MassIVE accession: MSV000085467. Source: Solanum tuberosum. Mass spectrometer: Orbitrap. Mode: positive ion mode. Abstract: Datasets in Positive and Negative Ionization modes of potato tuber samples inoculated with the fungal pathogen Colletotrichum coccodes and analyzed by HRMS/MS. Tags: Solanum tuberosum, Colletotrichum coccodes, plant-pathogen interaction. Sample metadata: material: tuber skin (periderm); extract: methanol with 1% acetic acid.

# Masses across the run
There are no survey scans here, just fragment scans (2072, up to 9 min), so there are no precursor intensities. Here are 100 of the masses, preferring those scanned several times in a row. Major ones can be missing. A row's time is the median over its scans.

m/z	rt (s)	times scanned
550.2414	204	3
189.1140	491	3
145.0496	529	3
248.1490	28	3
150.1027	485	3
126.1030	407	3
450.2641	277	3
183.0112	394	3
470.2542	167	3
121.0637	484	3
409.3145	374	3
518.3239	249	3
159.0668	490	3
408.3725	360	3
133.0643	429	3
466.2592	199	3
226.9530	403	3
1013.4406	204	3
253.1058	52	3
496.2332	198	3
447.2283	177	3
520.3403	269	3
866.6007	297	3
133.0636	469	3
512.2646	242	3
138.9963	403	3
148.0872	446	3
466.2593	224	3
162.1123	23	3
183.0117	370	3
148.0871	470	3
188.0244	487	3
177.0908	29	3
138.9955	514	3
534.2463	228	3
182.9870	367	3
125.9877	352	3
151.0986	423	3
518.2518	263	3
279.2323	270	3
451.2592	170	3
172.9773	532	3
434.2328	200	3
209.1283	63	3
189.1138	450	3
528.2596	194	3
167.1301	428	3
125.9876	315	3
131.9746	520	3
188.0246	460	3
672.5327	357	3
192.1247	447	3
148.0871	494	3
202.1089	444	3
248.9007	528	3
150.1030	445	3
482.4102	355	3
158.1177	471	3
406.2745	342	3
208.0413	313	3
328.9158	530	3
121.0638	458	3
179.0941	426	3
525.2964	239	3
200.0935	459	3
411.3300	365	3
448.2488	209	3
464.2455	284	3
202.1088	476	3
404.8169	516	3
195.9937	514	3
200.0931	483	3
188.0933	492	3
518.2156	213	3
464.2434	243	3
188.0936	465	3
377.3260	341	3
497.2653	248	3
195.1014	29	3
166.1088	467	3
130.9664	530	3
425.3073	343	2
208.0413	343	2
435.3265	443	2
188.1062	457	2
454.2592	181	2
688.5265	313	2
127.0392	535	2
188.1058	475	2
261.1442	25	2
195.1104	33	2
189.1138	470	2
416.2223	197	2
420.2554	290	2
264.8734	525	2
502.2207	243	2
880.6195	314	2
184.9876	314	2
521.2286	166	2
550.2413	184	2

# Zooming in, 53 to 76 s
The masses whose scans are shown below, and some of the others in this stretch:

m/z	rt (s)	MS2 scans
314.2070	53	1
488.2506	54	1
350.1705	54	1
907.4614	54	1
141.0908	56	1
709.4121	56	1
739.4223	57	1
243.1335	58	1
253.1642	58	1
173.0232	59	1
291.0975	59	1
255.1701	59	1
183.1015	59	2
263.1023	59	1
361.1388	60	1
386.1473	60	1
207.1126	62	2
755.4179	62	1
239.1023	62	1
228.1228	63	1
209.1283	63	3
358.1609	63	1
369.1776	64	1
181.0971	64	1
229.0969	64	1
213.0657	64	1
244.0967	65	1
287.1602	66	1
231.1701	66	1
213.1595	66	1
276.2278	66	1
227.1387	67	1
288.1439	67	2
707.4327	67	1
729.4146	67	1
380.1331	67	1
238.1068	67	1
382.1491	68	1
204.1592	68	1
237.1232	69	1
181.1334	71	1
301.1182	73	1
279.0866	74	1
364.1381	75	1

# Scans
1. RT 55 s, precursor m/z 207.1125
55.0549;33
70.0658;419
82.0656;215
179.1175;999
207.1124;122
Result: C11H15N2O2+; most likely C11H14N2O2 as [M+H]+. No structure assigned.
Peak assignments:
- m/z 207.1124 C11H15N2O2+ precursor
- m/z 179.1175 C10H15N2O+ loss of CO
- m/z 82.0656 C5H8N+
- m/z 70.0658 C4H8N+

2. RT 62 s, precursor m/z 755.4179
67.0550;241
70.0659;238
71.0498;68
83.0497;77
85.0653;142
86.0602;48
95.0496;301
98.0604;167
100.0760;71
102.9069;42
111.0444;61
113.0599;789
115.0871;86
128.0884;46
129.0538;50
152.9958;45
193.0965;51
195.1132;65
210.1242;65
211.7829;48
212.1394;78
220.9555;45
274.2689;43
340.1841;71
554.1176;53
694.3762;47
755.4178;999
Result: Best ion formula, uncertain: C35H59N6O12+.
Structure candidates for C35H58N6O12 [M+H]+, most likely first:
- CC(=CC(=O)N(O)CCCC1N=C(O)C(CCCN(O)C(=O)C=C(C)CCOC(=O)C(CCCN(O)C(=O)C=C(C)CCO)N(C)C)N=C1O)CCO (0.08)
- CC(=CC(=O)N(O)CCCC1N=C(O)C(CCCNC(=O)C=C(C)CCOC(=O)C(CCCN(O)C(=O)C=C(C)CCO)[N+](C)(C)[O-])N=C1O)CCO (in silico) (0.03)
- not listed (0.89)
Peak assignments:
- m/z 755.4178 C35H59N6O12+ precursor
- m/z 212.1394 C10H18N3O2+
- m/z 210.1242 C10H16N3O2+
- m/z 195.1132 C10H15N2O2+
- m/z 115.0871 C5H11N2O+
- m/z 113.0599 C6H9O2+
- m/z 111.0444 C6H7O2+
- m/z 100.0760 C5H10NO+
- m/z 98.0604 C5H8NO+
- m/z 95.0496 C6H7O+
- m/z 86.0602 C4H8NO+
- m/z 85.0653 C5H9O+
- m/z 83.0497 C5H7O+
- m/z 71.0498 C4H7O+
- m/z 70.0659 C4H8N+
- m/z 67.0550 C5H7+

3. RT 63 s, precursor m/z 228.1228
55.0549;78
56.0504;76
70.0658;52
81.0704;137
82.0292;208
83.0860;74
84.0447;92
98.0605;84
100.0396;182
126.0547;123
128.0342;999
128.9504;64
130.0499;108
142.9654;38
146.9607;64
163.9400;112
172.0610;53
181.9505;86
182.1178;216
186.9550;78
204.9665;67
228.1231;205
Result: The ion is C11H18NO4+. Likely class: Carboxylic acids and derivatives.
Structure candidates for C11H17NO4 [M+H]+, most likely first:
- CC1(C)OC(=CC=NCC(=O)O)OC1(C)C (0.17)
- not listed (0.83)
Peak assignments:
- m/z 228.1231 C11H18NO4+ precursor
- m/z 182.1178 C10H16NO2+ loss of CH2O2
- m/z 172.0610 C7H10NO4+ loss of C4H8
- m/z 130.0499 C5H8NO3+ loss of C6H10O
- m/z 128.0342 C5H6NO3+
- m/z 126.0547 C6H8NO2+
- m/z 100.0396 C4H6NO2+
- m/z 98.0605 C5H8NO+
- m/z 84.0447 C4H6NO+
- m/z 83.0860 C6H11+
- m/z 82.0292 C4H4NO+
- m/z 81.0704 C6H9+
- m/z 70.0658 C4H8N+
- m/z 56.0504 C3H6N+
- m/z 55.0549 C4H7+

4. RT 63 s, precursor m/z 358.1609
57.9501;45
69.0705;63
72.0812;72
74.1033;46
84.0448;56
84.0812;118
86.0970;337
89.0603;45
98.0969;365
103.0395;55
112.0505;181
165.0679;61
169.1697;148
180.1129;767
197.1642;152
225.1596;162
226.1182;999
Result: C15H24N3O7+; most likely C15H23N3O7 as [M+H]+. No structure assigned.
Peak assignments:
- m/z 226.1182 C10H16N3O3+
- m/z 225.1596 C12H21N2O2+
- m/z 197.1642 C11H21N2O+
- m/z 180.1129 C9H14N3O+
- m/z 169.1697 C10H21N2+
- m/z 112.0505 C4H6N3O+
- m/z 103.0395 C4H7O3+
- m/z 98.0969 C6H12N+
- m/z 89.0603 C4H9O2+
- m/z 86.0970 C5H12N+
- m/z 84.0812 C5H10N+
- m/z 84.0448 C4H6NO+
- m/z 72.0812 C4H10N+
- m/z 69.0705 C5H9+

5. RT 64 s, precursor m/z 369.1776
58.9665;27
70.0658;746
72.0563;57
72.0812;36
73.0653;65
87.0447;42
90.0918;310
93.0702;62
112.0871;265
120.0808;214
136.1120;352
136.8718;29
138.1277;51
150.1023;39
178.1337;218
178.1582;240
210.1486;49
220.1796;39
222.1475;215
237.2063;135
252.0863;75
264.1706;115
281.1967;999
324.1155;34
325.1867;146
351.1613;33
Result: Mass differences fit CO2 to 325.1867. Fragments with one fitting formula: 138.1277 C9H16N+, 136.1120 C9H14N+, 120.0808 C8H10N+, 93.0702 C7H9+, 90.0918 C4H12NO+, 70.0658 C4H8N+.

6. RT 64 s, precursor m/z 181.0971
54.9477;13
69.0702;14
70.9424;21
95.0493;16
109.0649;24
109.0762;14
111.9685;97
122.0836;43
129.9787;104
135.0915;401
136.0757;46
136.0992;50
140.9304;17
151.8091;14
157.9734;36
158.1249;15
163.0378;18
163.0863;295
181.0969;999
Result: The ion is C9H13N2O2+.
Peak assignments:
- m/z 181.0969 C9H13N2O2+ precursor
- m/z 163.0863 C9H11N2O+ loss of H2O
- m/z 136.0992 C8H12N2+•
- m/z 136.0757 C8H10NO+ loss of CH3NO
- m/z 135.0915 C8H11N2+ loss of CH2O2
- m/z 122.0836 C7H10N2+•
- m/z 109.0649 C7H9O+ loss of C2H4N2O

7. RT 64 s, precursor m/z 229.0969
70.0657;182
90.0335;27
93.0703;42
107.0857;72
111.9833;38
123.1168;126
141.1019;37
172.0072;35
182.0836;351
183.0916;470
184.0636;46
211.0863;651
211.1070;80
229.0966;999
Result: C13H13N2O2+; most likely C13H12N2O2 as [M+H]+. No structure assigned.
Peak assignments:
- m/z 229.0966 C13H13N2O2+ precursor
- m/z 211.0863 C13H11N2O+ loss of H2O
- m/z 183.0916 C12H11N2+ loss of CH2O2
- m/z 182.0836 C12H10N2+•
- m/z 93.0703 C7H9+
- m/z 90.0335 C6H4N+
- m/z 70.0657 C4H8N+

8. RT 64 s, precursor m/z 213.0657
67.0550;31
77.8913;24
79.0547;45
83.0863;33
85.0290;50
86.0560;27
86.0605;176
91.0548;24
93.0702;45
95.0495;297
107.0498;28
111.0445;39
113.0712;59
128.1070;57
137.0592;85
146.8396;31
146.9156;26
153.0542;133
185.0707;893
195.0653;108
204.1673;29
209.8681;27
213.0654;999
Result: C12H9N2O2+; most likely C12H8N2O2 as [M+H]+. No structure assigned.
Structure candidates for C12H8N2O2 [M+H]+, most likely first:
- 2-Amino-3H-phenoxazin-3-one, Nc1cc2nc3ccccc3oc-2cc1=O (0.15)
- not listed (0.85)
Peak assignments:
- m/z 213.0654 C12H9N2O2+ precursor
- m/z 185.0707 C11H9N2O+ loss of CO
- m/z 85.0290 C4H5O2+

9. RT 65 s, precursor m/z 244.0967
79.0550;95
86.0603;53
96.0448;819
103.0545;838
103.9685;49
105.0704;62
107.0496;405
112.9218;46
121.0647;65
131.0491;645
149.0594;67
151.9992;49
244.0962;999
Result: The ion is C14H14NO3+.
Peak assignments:
- m/z 244.0962 C14H14NO3+ precursor
- m/z 149.0594 C9H9O2+ loss of C5H5NO
- m/z 131.0491 C9H7O+
- m/z 121.0647 C8H9O+
- m/z 107.0496 C7H7O+
- m/z 105.0704 C8H9+
- m/z 103.0545 C8H7+
- m/z 96.0448 C5H6NO+
- m/z 86.0603 C4H8NO+
- m/z 79.0550 C6H7+

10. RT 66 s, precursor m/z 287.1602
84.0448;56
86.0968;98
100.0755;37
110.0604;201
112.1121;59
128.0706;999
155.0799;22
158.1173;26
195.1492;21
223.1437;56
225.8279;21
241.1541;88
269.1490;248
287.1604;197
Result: C13H23N2O5+; most likely C13H22N2O5 as [M+H]+. No structure assigned.
Peak assignments:
- m/z 287.1604 C13H23N2O5+ precursor
- m/z 269.1490 C13H21N2O4+ loss of H2O
- m/z 241.1541 C12H21N2O3+ loss of CH2O2
- m/z 223.1437 C12H19N2O2+ loss of CH2O2 + H2O
- m/z 128.0706 C6H10NO2+
- m/z 112.1121 C7H14N+
- m/z 110.0604 C6H8NO+
- m/z 86.0968 C5H12N+
- m/z 84.0448 C4H6NO+

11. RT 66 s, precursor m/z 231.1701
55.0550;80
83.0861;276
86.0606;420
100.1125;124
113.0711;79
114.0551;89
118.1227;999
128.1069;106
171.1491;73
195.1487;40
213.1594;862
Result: C11H23N2O3+; most likely C11H22N2O3 as [M+H]+. No structure assigned.
Structure candidates for C11H22N2O3 [M+H]+, most likely first:
- 2-acetamido-N-(1-hydroxy-4-methylpentan-2-yl)propanamide, CC(=O)NC(C)C(=O)NC(CO)CC(C)C (0.06)
- 2-acetamido-N-(1-hydroxy-4-methylpentan-3-yl)propanamide, CC(=O)NC(C)C(=O)NC(CCO)C(C)C (0.05)
- not listed (0.89)
Peak assignments:
- m/z 213.1594 C11H21N2O2+ loss of H2O
- m/z 195.1487 C11H19N2O+ loss of 2 H2O
- m/z 171.1491 C9H19N2O+ loss of C2H4O2
- m/z 128.1069 C7H14NO+
- m/z 118.1227 C6H16NO+
- m/z 114.0551 C5H8NO2+
- m/z 113.0711 C5H9N2O+
- m/z 100.1125 C6H14N+
- m/z 86.0606 C4H8NO+
- m/z 83.0861 C6H11+
- m/z 55.0550 C4H7+

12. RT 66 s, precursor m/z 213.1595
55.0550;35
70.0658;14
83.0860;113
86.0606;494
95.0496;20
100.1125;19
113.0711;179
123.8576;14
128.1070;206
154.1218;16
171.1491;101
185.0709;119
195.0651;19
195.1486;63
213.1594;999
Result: Appears at about the same time as scan 11, and the two masses fit one molecule, C11H22N2O3, as [M+H]+ there and [M+H-H2O]+ here. So this ion is probably C11H21N2O2+.
Peak assignments:
- m/z 213.1594 C11H21N2O2+ precursor
- m/z 195.1486 C11H19N2O+ loss of H2O
- m/z 171.1491 C9H19N2O+ loss of C2H2O
- m/z 128.1070 C7H14NO+ loss of C4H7NO
- m/z 113.0711 C5H9N2O+
- m/z 86.0606 C4H8NO+
- m/z 83.0860 C6H11+
- m/z 55.0550 C4H7+

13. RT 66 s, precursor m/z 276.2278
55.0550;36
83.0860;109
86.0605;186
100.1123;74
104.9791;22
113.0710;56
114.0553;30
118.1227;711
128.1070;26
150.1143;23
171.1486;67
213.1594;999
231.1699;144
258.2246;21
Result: Mass differences fit C2H7N to 231.1699. Tentative formulas, best first: C13H30N3O3+ 0.53. If right, neutral C13H29N3O3, [M+H]+. If C13H30N3O3+: assigned product ions: 231.1699 C11H23N2O3+, 213.1594 C11H21N2O2+, 171.1486 C9H19N2O+, 118.1227 C6H16NO+, 113.0710 C5H9N2O+, 100.1123 C6H14N+, 86.0605 C4H8NO+, 83.0860 C6H11+.

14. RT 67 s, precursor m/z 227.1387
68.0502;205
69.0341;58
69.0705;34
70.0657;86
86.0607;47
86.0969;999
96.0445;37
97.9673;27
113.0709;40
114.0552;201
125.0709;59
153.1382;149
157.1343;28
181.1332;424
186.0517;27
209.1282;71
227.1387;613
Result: C11H19N2O3+; most likely C11H18N2O3 as [M+H]+. No structure assigned.
Structure candidates for C11H18N2O3 [M+H]+, most likely first:
- CC(C)CC1NC(=O)C2C(O)CCN2C1=O (0.07)
- CCC(C)C1NC(=O)C2C(O)CCN2C1=O (0.06)
- CC(C)CC1N=C(O)C2CCC(O)N2C1=O (0.05)
- Staphyloamide A, CCC(C)C1NC(=O)C2(O)CCCN2C1=O (0.04)
- not listed (0.78)
Peak assignments:
- m/z 227.1387 C11H19N2O3+ precursor
- m/z 209.1282 C11H17N2O2+ loss of H2O
- m/z 181.1332 C10H17N2O+ loss of CH2O2
- m/z 153.1382 C9H17N2+ loss of C2H2O3
- m/z 125.0709 C6H9N2O+
- m/z 114.0552 C5H8NO2+
- m/z 86.0969 C5H12N+
- m/z 86.0607 C4H8NO+
- m/z 70.0657 C4H8N+
- m/z 69.0341 C4H5O+
- m/z 68.0502 C4H6N+

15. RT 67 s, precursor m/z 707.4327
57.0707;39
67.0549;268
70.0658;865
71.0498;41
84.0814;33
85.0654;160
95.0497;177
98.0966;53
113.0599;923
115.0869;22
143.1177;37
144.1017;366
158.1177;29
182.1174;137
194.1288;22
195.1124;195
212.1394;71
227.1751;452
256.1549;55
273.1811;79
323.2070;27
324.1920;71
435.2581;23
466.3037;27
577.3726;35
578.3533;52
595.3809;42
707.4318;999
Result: Fragments with one fitting formula: 98.0966 C6H12N+, 70.0658 C4H8N+, 67.0549 C5H7+.

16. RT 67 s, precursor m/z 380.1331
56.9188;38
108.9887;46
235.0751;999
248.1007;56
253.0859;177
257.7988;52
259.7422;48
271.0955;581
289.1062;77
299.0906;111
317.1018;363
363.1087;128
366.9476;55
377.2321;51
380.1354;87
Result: C18H22NO8+; most likely C18H18O8 as [M+NH4]+. No structure assigned.
Peak assignments:
- m/z 380.1354 C18H22NO8+ precursor
- m/z 363.1087 C18H19O8+ loss of NH3
- m/z 317.1018 C17H17O6+ loss of CH5NO2
- m/z 299.0906 C17H15O5+
- m/z 289.1062 C16H17O5+ loss of C2H5NO3
- m/z 271.0955 C16H15O4+
- m/z 253.0859 C16H13O3+
- m/z 235.0751 C16H11O2+

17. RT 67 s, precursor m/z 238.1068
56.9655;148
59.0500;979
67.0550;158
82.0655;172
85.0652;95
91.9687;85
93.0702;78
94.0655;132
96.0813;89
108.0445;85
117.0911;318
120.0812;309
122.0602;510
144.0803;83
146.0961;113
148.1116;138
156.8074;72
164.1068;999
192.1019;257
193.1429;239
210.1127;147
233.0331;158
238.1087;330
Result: C12H16NO4+; most likely C12H15NO4 as [M+H]+. No structure assigned.
Peak assignments:
- m/z 238.1087 C12H16NO4+ precursor
- m/z 210.1127 C11H16NO3+ loss of CO
- m/z 192.1019 C11H14NO2+ loss of CH2O2
- m/z 164.1068 C10H14NO+ loss of C2H2O3
- m/z 148.1116 C10H14N+ loss of C2H2O4
- m/z 146.0961 C10H12N+ loss of C2H4O4
- m/z 144.0803 C10H10N+ loss of C2H6O4
- m/z 122.0602 C7H8NO+
- m/z 120.0812 C8H10N+
- m/z 117.0911 C6H13O2+
- m/z 108.0445 C6H6NO+
- m/z 96.0813 C6H10N+
- m/z 94.0655 C6H8N+
- m/z 93.0702 C7H9+
- m/z 85.0652 C5H9O+
- m/z 82.0655 C5H8N+
- m/z 67.0550 C5H7+
- m/z 59.0500 C3H7O+

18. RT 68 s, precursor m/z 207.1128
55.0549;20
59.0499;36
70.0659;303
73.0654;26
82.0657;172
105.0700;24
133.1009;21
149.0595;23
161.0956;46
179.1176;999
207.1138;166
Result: The ion is C11H15N2O2+. Likely class: Carboxylic acids and derivatives.
Peak assignments:
- m/z 207.1138 C11H15N2O2+ precursor
- m/z 179.1176 C10H15N2O+ loss of CO
- m/z 82.0657 C5H8N+
- m/z 70.0659 C4H8N+

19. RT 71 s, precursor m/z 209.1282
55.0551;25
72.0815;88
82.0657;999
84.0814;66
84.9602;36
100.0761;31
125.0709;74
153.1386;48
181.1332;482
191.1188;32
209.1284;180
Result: The ion is C11H17N2O2+. Likely class: Carboxylic acids and derivatives.
Peak assignments:
- m/z 209.1284 C11H17N2O2+ precursor
- m/z 181.1332 C10H17N2O+ loss of CO
- m/z 153.1386 C9H17N2+ loss of C2O2
- m/z 125.0709 C6H9N2O+ loss of C5H8O
- m/z 84.0814 C5H10N+
- m/z 82.0657 C5H8N+
- m/z 72.0815 C4H10N+

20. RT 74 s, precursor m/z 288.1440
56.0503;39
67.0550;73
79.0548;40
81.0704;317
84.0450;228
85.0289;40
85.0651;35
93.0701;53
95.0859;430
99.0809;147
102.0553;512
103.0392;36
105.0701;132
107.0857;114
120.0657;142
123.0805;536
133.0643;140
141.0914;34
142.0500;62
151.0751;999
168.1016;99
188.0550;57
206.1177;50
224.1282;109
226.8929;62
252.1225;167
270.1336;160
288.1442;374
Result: C13H22NO6+; most likely C13H21NO6 as [M+H]+. No structure assigned.
Peak assignments:
- m/z 288.1442 C13H22NO6+ precursor
- m/z 270.1336 C13H20NO5+ loss of H2O
- m/z 252.1225 C13H18NO4+ loss of 2 H2O
- m/z 224.1282 C12H18NO3+ loss of CH2O2 + H2O
- m/z 206.1177 C12H16NO2+
- m/z 188.0550 C7H10NO5+
- m/z 168.1016 C9H14NO2+
- m/z 151.0751 C9H11O2+
- m/z 142.0500 C6H8NO3+
- m/z 133.0643 C9H9O+
- m/z 123.0805 C8H11O+
- m/z 120.0657 C4H10NO3+
- m/z 107.0857 C8H11+
- m/z 105.0701 C8H9+
- m/z 102.0553 C4H8NO2+
- m/z 99.0809 C6H11O+
- m/z 95.0859 C7H11+
- m/z 93.0701 C7H9+
- m/z 85.0289 C4H5O2+
- m/z 84.0450 C4H6NO+
- m/z 81.0704 C6H9+
- m/z 67.0550 C5H7+

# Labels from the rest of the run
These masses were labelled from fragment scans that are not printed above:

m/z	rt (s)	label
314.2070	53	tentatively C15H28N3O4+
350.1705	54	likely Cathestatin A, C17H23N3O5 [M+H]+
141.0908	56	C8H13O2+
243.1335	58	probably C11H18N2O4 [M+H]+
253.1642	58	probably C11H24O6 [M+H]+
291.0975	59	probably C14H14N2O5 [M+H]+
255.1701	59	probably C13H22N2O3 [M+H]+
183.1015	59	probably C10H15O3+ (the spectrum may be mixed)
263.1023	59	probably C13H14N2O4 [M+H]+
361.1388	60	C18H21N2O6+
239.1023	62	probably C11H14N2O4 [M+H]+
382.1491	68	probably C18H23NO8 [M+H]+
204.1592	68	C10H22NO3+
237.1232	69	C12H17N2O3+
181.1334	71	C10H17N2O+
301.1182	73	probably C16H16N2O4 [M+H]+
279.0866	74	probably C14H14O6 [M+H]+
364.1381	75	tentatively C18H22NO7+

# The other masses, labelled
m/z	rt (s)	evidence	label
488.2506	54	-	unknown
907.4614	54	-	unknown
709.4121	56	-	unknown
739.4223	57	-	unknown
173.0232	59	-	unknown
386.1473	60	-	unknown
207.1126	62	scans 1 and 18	probably C11H14N2O2 [M+H]+
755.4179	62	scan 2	tentatively C35H59N6O12+
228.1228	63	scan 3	C11H18NO4+
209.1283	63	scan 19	C11H17N2O2+
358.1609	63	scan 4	probably C15H23N3O7 [M+H]+
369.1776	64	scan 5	unknown
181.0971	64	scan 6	C9H13N2O2+
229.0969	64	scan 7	probably C13H12N2O2 [M+H]+
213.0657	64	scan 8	probably C12H8N2O2 [M+H]+
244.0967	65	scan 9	C14H14NO3+
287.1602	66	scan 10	probably C13H22N2O5 [M+H]+
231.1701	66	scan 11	probably C11H22N2O3 [M+H]+
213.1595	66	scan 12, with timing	probably [M+H-H2O]+ of the molecule that gives 231.1701 (C11H22N2O3)
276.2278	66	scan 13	unknown
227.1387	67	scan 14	probably C11H18N2O3 [M+H]+
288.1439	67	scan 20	probably C13H21NO6 [M+H]+
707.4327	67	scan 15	unknown
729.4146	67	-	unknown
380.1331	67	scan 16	probably C18H18O8 [M+NH4]+
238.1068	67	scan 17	probably C12H15NO4 [M+H]+

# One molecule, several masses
- At 66 s, 2 masses probably come from one molecule, C11H22N2O3: 231.1701 [M+H]+ and 213.1595 [M+H-H2O]+.